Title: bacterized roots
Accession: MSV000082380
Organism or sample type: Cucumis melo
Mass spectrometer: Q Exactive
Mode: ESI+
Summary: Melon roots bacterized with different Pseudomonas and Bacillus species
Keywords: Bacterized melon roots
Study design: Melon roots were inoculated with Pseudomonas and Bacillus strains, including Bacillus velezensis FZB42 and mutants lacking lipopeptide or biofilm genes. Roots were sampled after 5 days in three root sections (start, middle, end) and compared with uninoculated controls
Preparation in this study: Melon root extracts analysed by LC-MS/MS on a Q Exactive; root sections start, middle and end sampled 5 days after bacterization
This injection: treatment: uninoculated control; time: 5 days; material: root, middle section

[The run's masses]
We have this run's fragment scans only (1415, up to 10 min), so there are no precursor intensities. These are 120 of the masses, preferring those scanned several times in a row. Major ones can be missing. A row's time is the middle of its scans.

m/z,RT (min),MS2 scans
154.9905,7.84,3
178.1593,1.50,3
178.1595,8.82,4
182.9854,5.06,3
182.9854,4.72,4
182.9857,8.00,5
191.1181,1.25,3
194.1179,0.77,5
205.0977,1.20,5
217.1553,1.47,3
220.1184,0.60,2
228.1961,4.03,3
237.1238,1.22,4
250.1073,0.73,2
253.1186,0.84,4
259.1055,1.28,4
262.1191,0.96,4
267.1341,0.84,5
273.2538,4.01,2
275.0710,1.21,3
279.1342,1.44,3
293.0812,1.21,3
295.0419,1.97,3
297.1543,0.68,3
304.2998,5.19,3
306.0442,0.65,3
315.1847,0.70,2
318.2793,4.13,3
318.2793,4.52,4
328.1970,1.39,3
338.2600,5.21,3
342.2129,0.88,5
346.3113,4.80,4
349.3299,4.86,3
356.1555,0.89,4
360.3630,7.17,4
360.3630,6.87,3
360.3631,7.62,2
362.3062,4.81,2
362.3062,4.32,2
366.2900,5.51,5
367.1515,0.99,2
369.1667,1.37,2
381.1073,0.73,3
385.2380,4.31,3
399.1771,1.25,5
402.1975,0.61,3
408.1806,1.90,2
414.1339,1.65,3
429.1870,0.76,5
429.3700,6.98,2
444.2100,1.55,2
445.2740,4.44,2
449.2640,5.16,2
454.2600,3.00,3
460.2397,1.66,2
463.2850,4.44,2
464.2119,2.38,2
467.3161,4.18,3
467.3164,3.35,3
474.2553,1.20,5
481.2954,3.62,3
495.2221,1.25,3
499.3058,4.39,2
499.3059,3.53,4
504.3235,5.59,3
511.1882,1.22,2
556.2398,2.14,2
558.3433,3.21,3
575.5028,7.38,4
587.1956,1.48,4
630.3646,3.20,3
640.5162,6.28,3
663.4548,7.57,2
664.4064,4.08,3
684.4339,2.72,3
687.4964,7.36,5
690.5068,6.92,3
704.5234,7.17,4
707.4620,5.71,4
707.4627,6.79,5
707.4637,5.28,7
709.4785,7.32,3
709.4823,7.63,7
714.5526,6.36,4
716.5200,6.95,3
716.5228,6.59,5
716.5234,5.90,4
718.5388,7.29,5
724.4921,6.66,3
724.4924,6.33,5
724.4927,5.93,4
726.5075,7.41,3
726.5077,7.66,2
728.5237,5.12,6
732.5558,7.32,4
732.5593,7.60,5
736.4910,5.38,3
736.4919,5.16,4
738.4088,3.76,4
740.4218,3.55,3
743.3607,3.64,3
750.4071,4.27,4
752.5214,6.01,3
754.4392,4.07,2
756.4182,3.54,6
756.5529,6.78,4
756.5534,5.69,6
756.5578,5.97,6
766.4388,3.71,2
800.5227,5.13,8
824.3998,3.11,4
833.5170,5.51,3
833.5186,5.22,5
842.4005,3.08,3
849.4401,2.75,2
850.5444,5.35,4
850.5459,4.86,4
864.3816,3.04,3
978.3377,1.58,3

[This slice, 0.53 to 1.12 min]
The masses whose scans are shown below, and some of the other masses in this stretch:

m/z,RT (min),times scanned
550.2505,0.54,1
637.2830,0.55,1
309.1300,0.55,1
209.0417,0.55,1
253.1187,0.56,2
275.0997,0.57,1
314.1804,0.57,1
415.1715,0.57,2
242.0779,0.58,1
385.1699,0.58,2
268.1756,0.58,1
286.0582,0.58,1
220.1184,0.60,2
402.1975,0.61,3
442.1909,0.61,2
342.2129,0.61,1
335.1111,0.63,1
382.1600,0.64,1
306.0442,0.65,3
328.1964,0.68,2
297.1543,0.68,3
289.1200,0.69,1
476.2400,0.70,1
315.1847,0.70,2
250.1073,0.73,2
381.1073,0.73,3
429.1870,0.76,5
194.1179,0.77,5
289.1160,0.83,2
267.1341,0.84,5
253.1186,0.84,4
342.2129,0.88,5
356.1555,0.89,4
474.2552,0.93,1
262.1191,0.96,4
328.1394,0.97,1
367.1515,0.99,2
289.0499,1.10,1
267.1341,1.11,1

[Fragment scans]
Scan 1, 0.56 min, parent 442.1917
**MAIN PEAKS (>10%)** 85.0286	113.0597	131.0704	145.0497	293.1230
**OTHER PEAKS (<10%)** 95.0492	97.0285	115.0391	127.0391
C17H32NO12+; most likely C17H28O12 as [M+NH4]+. No structure assigned. Estimated probability 0.99.
Annotated peaks:
- 85.0286: C4H5O2+
- 95.0492: C6H7O+
- 97.0285: C5H5O2+
- 113.0597: C6H9O2+
- 115.0391: C5H7O3+
- 127.0391: C6H7O3+
- 131.0704: C6H11O3+
- 145.0497: C6H9O4+
- 293.1230: C12H21O8+

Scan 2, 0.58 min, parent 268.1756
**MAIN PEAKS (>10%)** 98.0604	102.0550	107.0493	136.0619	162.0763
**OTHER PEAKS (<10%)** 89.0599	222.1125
By mass alone: 136.0619 C5H6N5+, 89.0599 C4H9O2+. No confident formula. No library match.

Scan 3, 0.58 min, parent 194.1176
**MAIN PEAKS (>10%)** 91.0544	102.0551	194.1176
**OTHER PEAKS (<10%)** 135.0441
Ion formula C11H16NO2+; adduct and structure open. Estimated probability 0.99.
Annotated peaks:
- 91.0544: C7H7+
- 102.0551: C4H8NO2+
- 135.0441: C8H7O2+
- 194.1176: precursor

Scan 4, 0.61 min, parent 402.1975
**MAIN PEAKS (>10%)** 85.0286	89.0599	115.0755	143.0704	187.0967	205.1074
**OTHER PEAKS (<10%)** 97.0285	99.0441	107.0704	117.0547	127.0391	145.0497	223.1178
C15H32NO11+; most likely C15H28O11 as [M+NH4]+. No structure assigned. Estimated probability 0.81.
Annotated peaks:
- 85.0286: C4H5O2+
- 89.0599: C4H9O2+
- 97.0285: C5H5O2+
- 99.0441: C5H7O2+
- 107.0704: C4H11O3+
- 115.0755: C6H11O2+
- 117.0547: C5H9O3+
- 127.0391: C6H7O3+
- 143.0704: C7H11O3+
- 145.0497: C6H9O4+
- 187.0967: C9H15O4+
- 205.1074: C9H17O5+
- 223.1178: C9H19O6+

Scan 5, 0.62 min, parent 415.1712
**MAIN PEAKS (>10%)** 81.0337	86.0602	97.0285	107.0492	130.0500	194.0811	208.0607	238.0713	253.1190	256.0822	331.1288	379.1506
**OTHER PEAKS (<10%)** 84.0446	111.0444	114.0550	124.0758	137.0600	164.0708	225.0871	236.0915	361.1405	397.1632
C18H27N2O9+; most likely C18H26N2O9 as [M+H]+. No structure assigned. Estimated probability 0.96.
Annotated peaks:
- 81.0337: C5H5O+
- 84.0446: C4H6NO+
- 86.0602: C4H8NO+
- 97.0285: C5H5O2+
- 107.0492: C7H7O+
- 111.0444: C6H7O2+
- 114.0550: C5H8NO2+
- 124.0758: C7H10NO+
- 130.0500: C5H8NO3+
- 137.0600: C8H9O2+
- 164.0708: C9H10NO2+
- 194.0811: C10H12NO3+
- 208.0607: C10H10NO4+
- 225.0871: C10H13N2O4+
- 236.0915: C12H14NO4+
- 238.0713: C11H12NO5+
- 253.1190: C12H17N2O4+
- 256.0822: C11H14NO6+
- 331.1288: C17H19N2O5+
- 361.1405: C18H21N2O6+
- 379.1506: C18H23N2O7+

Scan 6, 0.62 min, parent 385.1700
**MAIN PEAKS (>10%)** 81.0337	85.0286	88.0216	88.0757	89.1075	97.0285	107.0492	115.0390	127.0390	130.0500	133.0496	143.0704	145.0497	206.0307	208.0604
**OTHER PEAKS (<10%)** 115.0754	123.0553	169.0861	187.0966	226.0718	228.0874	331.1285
Appears at about the same time as scan 4, and the two masses fit one molecule, C15H28O11, as [M+NH4]+ there and [M+H]+ here. So this ion is probably C15H29O11+.
Annotated peaks:
- 81.0337: C5H5O+
- 85.0286: C4H5O2+
- 97.0285: C5H5O2+
- 107.0492: C7H7O+
- 115.0390: C5H7O3+
- 115.0754: C6H11O2+
- 127.0390: C6H7O3+
- 133.0496: C5H9O4+
- 143.0704: C7H11O3+
- 145.0497: C6H9O4+
- 169.0861: C9H13O3+
- 187.0966: C9H15O4+

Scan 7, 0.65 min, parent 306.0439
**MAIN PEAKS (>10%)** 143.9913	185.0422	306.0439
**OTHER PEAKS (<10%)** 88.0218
Likely CN(C)C(=S)SC1OC(CO)C(O)C(O)C1O (C9H17NO5S2, [M+Na]+). Estimated probability 0.75.
Ranked candidates for C9H17NO5S2 [M+Na]+:
- CN(C)C(=S)SC1OC(CO)C(O)C(O)C1O 0.75
- not listed 0.25
Annotated peaks:
- 88.0218: C3H6NS+
- 143.9913: C3H7NNaS2+
- 306.0439: precursor

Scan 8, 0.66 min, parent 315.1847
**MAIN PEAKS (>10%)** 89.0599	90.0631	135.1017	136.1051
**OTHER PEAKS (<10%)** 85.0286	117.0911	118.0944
C12H28NO8+; most likely C12H24O8 as [M+NH4]+. No structure assigned. Estimated probability 0.89. Class: Organooxygen compounds. The selected precursor is its M+1 isotope peak.

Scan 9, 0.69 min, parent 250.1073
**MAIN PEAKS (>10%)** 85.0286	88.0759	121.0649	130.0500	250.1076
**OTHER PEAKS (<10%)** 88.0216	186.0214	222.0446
Ion formula probably C13H16NO4+. Another ion of the same compound would help confirm this. Estimated probability 0.69.
Annotated peaks:
- 85.0286: C4H5O2+
- 88.0759: C4H10NO+
- 121.0649: C8H9O+
- 130.0500: C5H8NO3+
- 250.1076: precursor

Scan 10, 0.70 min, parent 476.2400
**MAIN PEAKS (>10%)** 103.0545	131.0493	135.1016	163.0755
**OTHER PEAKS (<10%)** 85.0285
By mass alone: 135.1016 C6H15O3+, 103.0545 C8H7+, 85.0285 C4H5O2+. Candidate ion formulas, none certain: C22H39NO8P+, score 0.17. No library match.

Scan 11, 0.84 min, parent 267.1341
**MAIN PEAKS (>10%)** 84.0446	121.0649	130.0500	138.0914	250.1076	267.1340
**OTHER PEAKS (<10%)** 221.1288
Likely gamma-glutamyltyramine, NC(CCC(=O)NCCc1ccc(O)cc1)C(=O)O (C13H18N2O4, [M+H]+). Estimated probability 0.72. Class: Carboxylic acids and derivatives.
Ranked candidates for C13H18N2O4 [M+H]+:
- gamma-glutamyltyramine, NC(CCC(=O)NCCc1ccc(O)cc1)C(=O)O 0.72
- NC(=O)CCC(NCCc1ccc(O)cc1)C(=O)O 0.03
- not listed 0.25
Annotated peaks:
- 84.0446: C4H6NO+
- 121.0649: C8H9O+ (piece *CCc1ccc(O)cc1)
- 130.0500: C5H8NO3+ (piece *C(=O)CCC(N)C(=O)O)
- 138.0914: C8H12NO+ (piece *NCCc1ccc(O)cc1)
- 221.1288: C12H17N2O2+
- 250.1076: C13H16NO4+
- 267.1340: precursor

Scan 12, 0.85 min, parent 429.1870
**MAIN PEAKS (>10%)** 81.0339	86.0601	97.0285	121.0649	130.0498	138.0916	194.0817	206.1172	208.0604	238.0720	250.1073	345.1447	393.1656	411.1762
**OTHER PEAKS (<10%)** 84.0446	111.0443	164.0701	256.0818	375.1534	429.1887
C19H29N2O9+; most likely C19H28N2O9 as [M+H]+. No structure assigned. Estimated probability 0.98.
Annotated peaks:
- 81.0339: C5H5O+
- 84.0446: C4H6NO+
- 86.0601: C4H8NO+
- 97.0285: C5H5O2+
- 111.0443: C6H7O2+
- 121.0649: C8H9O+
- 130.0498: C5H8NO3+
- 138.0916: C8H12NO+
- 164.0701: C9H10NO2+
- 194.0817: C10H12NO3+
- 206.1172: C12H16NO2+
- 208.0604: C10H10NO4+
- 238.0720: C11H12NO5+
- 250.1073: C13H16NO4+
- 256.0818: C11H14NO6+
- 345.1447: C18H21N2O5+
- 393.1656: C19H25N2O7+
- 411.1762: C19H27N2O8+
- 429.1887: precursor

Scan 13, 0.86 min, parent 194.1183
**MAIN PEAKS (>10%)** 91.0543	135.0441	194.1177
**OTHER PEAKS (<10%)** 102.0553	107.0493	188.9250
Ion formula C11H16NO2+; adduct and structure open. Estimated probability 1.00.
Ranked candidates for C11H16NO2 [M]+:
- benzyl-(carboxymethyl)-dimethylazanium, C[N+](C)(CC(=O)O)Cc1ccccc1 0.06
- (4-carboxyphenyl)methyl-trimethylazanium, C[N+](C)(C)Cc1ccc(C(=O)O)cc1 0.04
- not listed 0.90
Annotated peaks:
- 91.0543: C7H7+
- 102.0553: C4H8NO2+
- 107.0493: C7H7O+
- 135.0441: C8H7O2+
- 194.1177: precursor

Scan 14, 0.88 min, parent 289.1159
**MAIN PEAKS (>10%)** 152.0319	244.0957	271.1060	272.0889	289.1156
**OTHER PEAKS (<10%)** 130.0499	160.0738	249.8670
Appears at about the same time as scan 11, and the two masses fit one molecule, C13H18N2O4, as [M+H]+ there and [M+Na]+ here. The ion is then C13H18N2NaO4+.
Ranked candidates for C13H18N2O4 [M+Na]+:
- gamma-glutamyltyramine, NC(CCC(=O)NCCc1ccc(O)cc1)C(=O)O 0.16
- N5-(4-methoxybenzyl)glutamine, COc1ccc(CNC(=O)CCC(N)C(=O)O)cc1 0.04
- not listed 0.80
Annotated peaks:
- 130.0499: C5H8NO3+
- 152.0319: C5H7NNaO3+
- 160.0738: C8H11NNaO+
- 244.0957: C12H15NNaO3+
- 271.1060: C13H16N2NaO3+
- 272.0889: C13H15NNaO4+
- 289.1156: precursor

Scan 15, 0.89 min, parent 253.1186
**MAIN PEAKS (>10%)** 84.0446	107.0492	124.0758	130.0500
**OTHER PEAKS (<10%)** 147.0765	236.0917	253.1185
C12H17N2O4+; most likely C12H16N2O4 as [M+H]+. No structure assigned. Estimated probability 0.99.
Ranked candidates for C12H16N2O4 [M+H]+:
- NC(CCC(=O)NCc1ccc(O)cc1)C(=O)O 0.42
- NC(CCC(=O)NCc1ccccc1O)C(=O)O 0.07
- not listed 0.51
Annotated peaks:
- 84.0446: C4H6NO+
- 107.0492: C7H7O+
- 124.0758: C7H10NO+
- 130.0500: C5H8NO3+
- 147.0765: C5H11N2O3+
- 236.0917: C12H14NO4+
- 253.1185: precursor

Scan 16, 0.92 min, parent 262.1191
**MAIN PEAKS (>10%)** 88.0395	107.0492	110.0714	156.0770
C13H16N3O3+; most likely C13H15N3O3 as [M+H]+. No structure assigned. Estimated probability 0.99.
Annotated peaks:
- 88.0395: C3H6NO2+
- 107.0492: C7H7O+
- 110.0714: C5H8N3+
- 156.0770: C6H10N3O2+

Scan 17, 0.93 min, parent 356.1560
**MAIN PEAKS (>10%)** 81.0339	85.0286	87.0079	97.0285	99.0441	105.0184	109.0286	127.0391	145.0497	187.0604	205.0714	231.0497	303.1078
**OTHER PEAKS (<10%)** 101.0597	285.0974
C13H26NO10+; most likely C13H22O10 as [M+NH4]+. No structure assigned. Estimated probability 0.99.
Annotated peaks:
- 81.0339: C5H5O+
- 85.0286: C4H5O2+
- 87.0079: C3H3O3+
- 97.0285: C5H5O2+
- 99.0441: C5H7O2+
- 101.0597: C5H9O2+
- 105.0184: C3H5O4+
- 109.0286: C6H5O2+
- 127.0391: C6H7O3+
- 145.0497: C6H9O4+
- 187.0604: C8H11O5+
- 205.0714: C8H13O6+
- 285.0974: C13H17O7+
- 303.1078: C13H19O8+

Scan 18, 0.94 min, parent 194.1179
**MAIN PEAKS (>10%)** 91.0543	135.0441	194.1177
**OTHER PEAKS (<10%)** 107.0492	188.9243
Ion formula C11H16NO2+; adduct and structure open. Estimated probability 1.00.
Ranked candidates for C11H16NO2 [M]+:
- benzyl-(carboxymethyl)-dimethylazanium, C[N+](C)(CC(=O)O)Cc1ccccc1 0.06
- (4-carboxyphenyl)methyl-trimethylazanium, C[N+](C)(C)Cc1ccc(C(=O)O)cc1 0.04
- not listed 0.90
Annotated peaks:
- 91.0543: C7H7+
- 107.0492: C7H7O+
- 135.0441: C8H7O2+
- 194.1177: precursor

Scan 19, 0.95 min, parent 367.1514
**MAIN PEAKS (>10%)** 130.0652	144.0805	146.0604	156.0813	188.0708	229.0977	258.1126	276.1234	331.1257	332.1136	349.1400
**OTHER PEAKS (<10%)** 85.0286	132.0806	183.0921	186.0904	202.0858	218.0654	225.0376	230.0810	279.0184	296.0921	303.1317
Formula C17H22N2O7, ion [M+H]+. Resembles 1-beta-D-Glucopyranosyl-L-tryptophan (NC(Cc1cn(C2OC(CO)C(O)C(O)C2O)c2ccccc12)C(=O)O) but not peak for peak; possibly an isomer.
Annotated peaks:
- 85.0286: C4H5O2+
- 130.0652: C9H8N+
- 132.0806: C9H10N+
- 144.0805: C10H10N+
- 146.0604: C9H8NO+
- 156.0813: C11H10N+
- 183.0921: C12H11N2+
- 188.0708: C11H10NO2+
- 202.0858: C12H12NO2+
- 218.0654: C8H12NO6+
- 229.0977: C13H13N2O2+
- 230.0810: C13H12NO3+
- 258.1126: C15H16NO3+
- 276.1234: C15H18NO4+
- 332.1136: C17H18NO6+

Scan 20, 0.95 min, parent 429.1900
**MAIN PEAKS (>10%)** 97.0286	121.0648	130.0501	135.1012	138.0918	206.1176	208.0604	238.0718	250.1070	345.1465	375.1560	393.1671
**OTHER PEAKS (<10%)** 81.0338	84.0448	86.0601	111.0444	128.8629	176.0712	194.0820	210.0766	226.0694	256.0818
C19H29N2O9+; most likely C19H28N2O9 as [M+H]+. No structure assigned. Estimated probability 0.97.
Annotated peaks:
- 81.0338: C5H5O+
- 84.0448: C4H6NO+
- 86.0601: C4H8NO+
- 97.0286: C5H5O2+
- 111.0444: C6H7O2+
- 121.0648: C8H9O+
- 130.0501: C5H8NO3+
- 135.1012: C6H15O3+
- 138.0918: C8H12NO+
- 176.0712: C10H10NO2+
- 194.0820: C10H12NO3+
- 206.1176: C12H16NO2+
- 208.0604: C10H10NO4+
- 210.0766: C10H12NO4+
- 238.0718: C11H12NO5+
- 250.1070: C13H16NO4+
- 256.0818: C11H14NO6+
- 375.1560: C19H23N2O6+
- 393.1671: C19H25N2O7+

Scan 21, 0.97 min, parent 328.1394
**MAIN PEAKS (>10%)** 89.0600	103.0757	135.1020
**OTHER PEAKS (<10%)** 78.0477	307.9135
Ion formula probably C15H22NO7+. Estimated probability 0.54.
Annotated peaks:
- 89.0600: C4H9O2+
- 103.0757: C5H11O2+
- 135.1020: C6H15O3+

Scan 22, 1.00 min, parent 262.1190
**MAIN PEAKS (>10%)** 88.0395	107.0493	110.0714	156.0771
C13H16N3O3+; most likely C13H15N3O3 as [M+H]+. No structure assigned. Estimated probability 0.99. Class: Carboxylic acids and derivatives.
Annotated peaks:
- 88.0395: C3H6NO2+
- 107.0493: C7H7O+
- 110.0714: C5H8N3+
- 156.0771: C6H10N3O2+

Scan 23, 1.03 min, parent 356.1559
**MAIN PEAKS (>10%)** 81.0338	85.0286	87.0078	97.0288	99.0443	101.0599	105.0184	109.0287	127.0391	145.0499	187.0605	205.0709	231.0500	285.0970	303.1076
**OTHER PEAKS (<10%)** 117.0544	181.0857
C13H26NO10+; most likely C13H22O10 as [M+NH4]+. No structure assigned. Estimated probability 0.99.
Annotated peaks:
- 81.0338: C5H5O+
- 85.0286: C4H5O2+
- 87.0078: C3H3O3+
- 97.0288: C5H5O2+
- 99.0443: C5H7O2+
- 101.0599: C5H9O2+
- 105.0184: C3H5O4+
- 109.0287: C6H5O2+
- 117.0544: C5H9O3+
- 127.0391: C6H7O3+
- 145.0499: C6H9O4+
- 181.0857: C10H13O3+
- 187.0605: C8H11O5+
- 205.0709: C8H13O6+
- 285.0970: C13H17O7+
- 303.1076: C13H19O8+

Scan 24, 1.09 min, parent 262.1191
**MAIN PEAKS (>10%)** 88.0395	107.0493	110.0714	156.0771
C13H16N3O3+; most likely C13H15N3O3 as [M+H]+. No structure assigned. Estimated probability 0.99. Class: Carboxylic acids and derivatives.
Annotated peaks:
- 88.0395: C3H6NO2+
- 107.0493: C7H7O+
- 110.0714: C5H8N3+
- 156.0771: C6H10N3O2+

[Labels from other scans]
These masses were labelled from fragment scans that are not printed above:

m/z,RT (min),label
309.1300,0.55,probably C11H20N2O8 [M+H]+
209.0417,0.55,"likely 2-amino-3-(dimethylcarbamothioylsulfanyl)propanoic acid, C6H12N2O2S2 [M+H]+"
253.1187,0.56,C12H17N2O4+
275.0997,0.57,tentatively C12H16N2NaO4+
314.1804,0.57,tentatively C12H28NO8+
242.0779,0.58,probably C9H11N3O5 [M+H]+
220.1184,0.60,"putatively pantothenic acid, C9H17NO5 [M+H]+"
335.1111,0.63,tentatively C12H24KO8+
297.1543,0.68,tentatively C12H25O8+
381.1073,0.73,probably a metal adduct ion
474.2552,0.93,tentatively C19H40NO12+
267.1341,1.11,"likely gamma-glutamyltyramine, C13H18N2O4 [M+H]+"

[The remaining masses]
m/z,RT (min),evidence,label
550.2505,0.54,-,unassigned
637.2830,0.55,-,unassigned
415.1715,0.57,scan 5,probably C18H26N2O9 [M+H]+
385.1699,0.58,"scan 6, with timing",probably [M+H]+ of the molecule that gives 402.1975 (C15H28O11)
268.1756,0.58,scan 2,unassigned
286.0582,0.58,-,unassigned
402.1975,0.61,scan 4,probably C15H28O11 [M+NH4]+
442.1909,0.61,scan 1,probably C17H28O12 [M+NH4]+
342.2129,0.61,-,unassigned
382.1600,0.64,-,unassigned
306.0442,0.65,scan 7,"likely CN(C)C(=S)SC1OC(CO)C(O)C(O)C1O, C9H17NO5S2 [M+Na]+"
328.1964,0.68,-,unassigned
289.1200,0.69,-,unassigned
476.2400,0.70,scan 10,unassigned
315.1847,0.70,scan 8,perhaps an isotope peak of C12H28NO8+
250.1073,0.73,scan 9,tentatively C13H16NO4+
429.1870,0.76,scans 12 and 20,probably C19H28N2O9 [M+H]+
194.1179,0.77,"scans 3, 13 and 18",C11H16NO2+
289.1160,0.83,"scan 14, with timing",probably [M+Na]+ of the molecule that gives 267.1341 (likely gamma-glutamyltyramine)
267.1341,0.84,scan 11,"likely gamma-glutamyltyramine, C13H18N2O4 [M+H]+"
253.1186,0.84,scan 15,probably C12H16N2O4 [M+H]+
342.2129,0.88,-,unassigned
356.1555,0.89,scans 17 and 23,probably C13H22O10 [M+NH4]+
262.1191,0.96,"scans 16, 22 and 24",probably C13H15N3O3 [M+H]+
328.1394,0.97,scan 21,tentatively C15H22NO7+
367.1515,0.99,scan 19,"tentatively 1-beta-D-Glucopyranosyl-L-tryptophan or an isomer, C17H22N2O7 [M+H]+"
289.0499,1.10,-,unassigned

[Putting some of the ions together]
- At 0.61 min, 2 masses probably come from one molecule, C15H28O11: 402.1975 [M+NH4]+ and 385.1699 [M+H]+.
- At 0.84 min, 2 masses probably come from one molecule, likely gamma-glutamyltyramine (C13H18N2O4): 267.1341 [M+H]+ and 289.1160 [M+Na]+.